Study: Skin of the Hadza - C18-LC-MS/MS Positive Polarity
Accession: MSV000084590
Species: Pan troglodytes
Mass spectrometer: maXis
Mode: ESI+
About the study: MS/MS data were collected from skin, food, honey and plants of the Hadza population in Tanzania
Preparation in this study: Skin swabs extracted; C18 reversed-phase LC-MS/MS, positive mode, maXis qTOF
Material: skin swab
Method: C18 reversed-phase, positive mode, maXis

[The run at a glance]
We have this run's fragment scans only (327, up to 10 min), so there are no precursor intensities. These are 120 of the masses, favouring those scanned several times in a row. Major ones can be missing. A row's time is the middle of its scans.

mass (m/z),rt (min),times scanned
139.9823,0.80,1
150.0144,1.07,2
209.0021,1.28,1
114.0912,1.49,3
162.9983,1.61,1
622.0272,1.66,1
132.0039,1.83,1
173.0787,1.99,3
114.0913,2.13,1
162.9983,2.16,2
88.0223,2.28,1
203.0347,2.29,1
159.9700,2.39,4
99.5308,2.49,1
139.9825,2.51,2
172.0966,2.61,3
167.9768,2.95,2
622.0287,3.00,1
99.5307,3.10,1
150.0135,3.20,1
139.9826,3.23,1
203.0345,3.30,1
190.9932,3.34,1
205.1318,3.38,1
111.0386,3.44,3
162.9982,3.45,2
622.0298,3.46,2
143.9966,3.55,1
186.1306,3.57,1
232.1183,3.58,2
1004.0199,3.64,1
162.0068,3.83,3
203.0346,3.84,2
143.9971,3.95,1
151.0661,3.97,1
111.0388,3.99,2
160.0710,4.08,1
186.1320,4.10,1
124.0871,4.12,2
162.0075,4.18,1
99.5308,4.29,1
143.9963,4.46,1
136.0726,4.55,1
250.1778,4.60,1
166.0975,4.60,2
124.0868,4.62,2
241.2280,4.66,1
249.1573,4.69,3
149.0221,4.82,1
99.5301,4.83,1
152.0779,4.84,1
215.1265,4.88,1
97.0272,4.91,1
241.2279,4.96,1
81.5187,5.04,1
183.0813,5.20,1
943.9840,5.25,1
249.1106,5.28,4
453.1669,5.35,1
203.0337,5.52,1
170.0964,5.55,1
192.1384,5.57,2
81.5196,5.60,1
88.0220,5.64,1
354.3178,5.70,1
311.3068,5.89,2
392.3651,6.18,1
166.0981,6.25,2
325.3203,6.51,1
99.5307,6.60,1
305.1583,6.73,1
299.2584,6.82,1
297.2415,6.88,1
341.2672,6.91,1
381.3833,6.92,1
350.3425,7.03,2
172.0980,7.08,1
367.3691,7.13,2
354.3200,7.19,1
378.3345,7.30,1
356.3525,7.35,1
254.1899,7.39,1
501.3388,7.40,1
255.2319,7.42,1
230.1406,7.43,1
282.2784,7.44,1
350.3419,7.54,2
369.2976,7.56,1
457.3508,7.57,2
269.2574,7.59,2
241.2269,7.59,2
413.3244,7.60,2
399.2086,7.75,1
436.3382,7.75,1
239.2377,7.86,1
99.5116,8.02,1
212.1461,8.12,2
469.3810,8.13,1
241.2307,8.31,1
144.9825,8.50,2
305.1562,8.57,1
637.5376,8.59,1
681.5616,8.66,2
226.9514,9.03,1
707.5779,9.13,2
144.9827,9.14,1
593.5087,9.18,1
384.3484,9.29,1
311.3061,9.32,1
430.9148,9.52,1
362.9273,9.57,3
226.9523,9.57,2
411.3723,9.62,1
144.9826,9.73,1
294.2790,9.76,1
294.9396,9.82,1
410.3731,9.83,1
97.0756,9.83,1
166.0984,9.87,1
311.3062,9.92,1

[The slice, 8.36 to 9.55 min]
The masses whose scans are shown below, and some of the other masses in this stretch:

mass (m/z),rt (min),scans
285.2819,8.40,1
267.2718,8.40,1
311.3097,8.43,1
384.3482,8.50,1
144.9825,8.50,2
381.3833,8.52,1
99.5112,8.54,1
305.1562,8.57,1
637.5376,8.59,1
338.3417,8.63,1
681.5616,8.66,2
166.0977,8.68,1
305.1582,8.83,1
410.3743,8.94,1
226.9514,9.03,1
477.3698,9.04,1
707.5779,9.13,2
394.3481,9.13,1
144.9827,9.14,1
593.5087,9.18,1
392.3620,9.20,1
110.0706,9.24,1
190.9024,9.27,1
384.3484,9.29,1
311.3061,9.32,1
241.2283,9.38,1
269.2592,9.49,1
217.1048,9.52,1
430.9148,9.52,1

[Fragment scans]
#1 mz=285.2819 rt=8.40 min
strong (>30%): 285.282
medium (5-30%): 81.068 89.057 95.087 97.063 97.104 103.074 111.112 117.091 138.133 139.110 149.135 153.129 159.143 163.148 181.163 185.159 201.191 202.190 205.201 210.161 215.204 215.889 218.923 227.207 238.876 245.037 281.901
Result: Tentative composition C18H37O2+. A better scan would help confirm this.

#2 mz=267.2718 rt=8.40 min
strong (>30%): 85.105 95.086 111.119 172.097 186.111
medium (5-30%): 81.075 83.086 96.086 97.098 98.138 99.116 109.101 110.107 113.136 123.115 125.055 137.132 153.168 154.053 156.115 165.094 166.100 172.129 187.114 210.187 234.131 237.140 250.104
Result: No formula scored well. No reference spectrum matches.

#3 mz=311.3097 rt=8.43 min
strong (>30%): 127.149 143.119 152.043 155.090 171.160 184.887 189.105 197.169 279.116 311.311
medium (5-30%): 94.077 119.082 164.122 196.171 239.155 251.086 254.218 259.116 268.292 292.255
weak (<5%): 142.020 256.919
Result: No formula scored well. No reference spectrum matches.

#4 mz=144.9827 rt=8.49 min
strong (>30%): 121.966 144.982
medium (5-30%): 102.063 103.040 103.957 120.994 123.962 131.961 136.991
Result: Likely inorganic or metal-containing ion.

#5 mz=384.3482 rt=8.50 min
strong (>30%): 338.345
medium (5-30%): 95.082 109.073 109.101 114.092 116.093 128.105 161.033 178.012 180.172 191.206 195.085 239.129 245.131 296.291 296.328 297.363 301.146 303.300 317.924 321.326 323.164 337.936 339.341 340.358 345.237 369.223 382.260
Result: Ion formula C23H46NO3+; adduct and structure open. Much of the strong signal is not assigned to this ion.

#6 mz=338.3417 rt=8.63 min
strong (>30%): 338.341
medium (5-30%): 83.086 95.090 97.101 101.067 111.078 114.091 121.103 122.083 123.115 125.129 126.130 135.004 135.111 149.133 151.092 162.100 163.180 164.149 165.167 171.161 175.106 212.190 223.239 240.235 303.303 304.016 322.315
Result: Ion formula C22H44NO+; adduct and structure open. A better scan would help confirm this.

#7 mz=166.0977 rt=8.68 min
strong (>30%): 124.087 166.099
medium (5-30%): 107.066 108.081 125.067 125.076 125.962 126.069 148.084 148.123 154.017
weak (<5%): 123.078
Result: Likely formula C8H11N3O ([M+H]+, ion C8H12N3O+).
Assigned peaks:
  108.081 C7H10N+ loss of CH2N2O
  124.087 C6H10N3+ loss of C2H2O
  166.099 C8H12N3O+ precursor
Possible structures for C8H11N3O [M+H]+ (probability):
  CC(=O)Nc1ccc(C)c(N)n1 (in silico) (0.04)
  CC(=O)Nc1nc(N)ccc1C (in silico) (0.04)
  CC(=O)Nc1cc(C)cc(N)n1 (in silico) (0.04)
  none of these (0.88)

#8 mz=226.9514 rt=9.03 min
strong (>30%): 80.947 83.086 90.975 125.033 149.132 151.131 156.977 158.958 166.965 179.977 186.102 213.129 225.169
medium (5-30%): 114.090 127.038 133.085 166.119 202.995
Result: Likely salt cluster ion. A better scan would help confirm this.

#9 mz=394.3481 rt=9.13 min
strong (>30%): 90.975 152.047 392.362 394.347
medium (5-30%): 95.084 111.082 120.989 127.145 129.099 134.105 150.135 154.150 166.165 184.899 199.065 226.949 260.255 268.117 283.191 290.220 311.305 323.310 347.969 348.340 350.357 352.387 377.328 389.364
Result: Neutral losses: CO2 to 350.357. By mass alone: 111.082 C7H11O+. No formula scored well. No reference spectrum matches.

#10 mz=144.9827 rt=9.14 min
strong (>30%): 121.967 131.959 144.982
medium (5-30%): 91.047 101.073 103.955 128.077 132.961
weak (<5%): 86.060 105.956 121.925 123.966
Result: Likely inorganic or metal-containing ion.

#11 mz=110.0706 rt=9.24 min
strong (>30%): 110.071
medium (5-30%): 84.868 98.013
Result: Tentative composition C5H8N3+. A better scan would help confirm this.

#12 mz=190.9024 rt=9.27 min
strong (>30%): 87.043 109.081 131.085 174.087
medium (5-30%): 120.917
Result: No formula scored well. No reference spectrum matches.

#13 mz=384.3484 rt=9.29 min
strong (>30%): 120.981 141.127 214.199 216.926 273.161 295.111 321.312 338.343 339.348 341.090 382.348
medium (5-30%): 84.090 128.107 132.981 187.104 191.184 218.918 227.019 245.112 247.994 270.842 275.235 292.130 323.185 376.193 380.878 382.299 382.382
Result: Ion formula C23H46NO3+; adduct and structure open. Much of the strong signal is not assigned to this ion.

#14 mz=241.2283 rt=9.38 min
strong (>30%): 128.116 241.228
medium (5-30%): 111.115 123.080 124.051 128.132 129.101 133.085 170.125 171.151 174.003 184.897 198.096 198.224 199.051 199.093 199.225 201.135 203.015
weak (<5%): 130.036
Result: Tentative composition C14H29N2O+. A better scan would help confirm this.

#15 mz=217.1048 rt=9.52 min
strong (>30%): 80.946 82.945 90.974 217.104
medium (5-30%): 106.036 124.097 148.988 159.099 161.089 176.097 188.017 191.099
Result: Likely inorganic or metal-containing ion. A better scan would help confirm this.

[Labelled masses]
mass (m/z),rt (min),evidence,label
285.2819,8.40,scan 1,tentatively C18H37O2+
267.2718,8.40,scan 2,unlabelled
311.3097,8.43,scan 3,unlabelled
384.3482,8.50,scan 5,probably C23H46NO3+ (the spectrum may be mixed)
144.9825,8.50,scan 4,probably an inorganic or metal-containing ion
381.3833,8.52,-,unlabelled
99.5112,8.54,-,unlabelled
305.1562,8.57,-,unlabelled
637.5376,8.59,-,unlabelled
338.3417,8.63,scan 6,probably C22H44NO+
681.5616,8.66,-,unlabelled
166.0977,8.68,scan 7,probably C8H11N3O [M+H]+
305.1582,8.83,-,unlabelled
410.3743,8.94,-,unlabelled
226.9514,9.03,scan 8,probably a salt cluster ion
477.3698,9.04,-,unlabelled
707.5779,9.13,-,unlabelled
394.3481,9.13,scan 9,unlabelled
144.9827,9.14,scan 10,probably an inorganic or metal-containing ion
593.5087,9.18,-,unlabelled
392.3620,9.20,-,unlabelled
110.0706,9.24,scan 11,tentatively C5H8N3+
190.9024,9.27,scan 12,unlabelled
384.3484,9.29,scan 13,probably C23H46NO3+ (the spectrum may be mixed)
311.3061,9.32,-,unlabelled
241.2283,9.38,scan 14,tentatively C14H29N2O+
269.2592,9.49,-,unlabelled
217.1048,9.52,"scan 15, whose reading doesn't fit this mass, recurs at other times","unlabelled (perhaps background, or a peak's tail)"
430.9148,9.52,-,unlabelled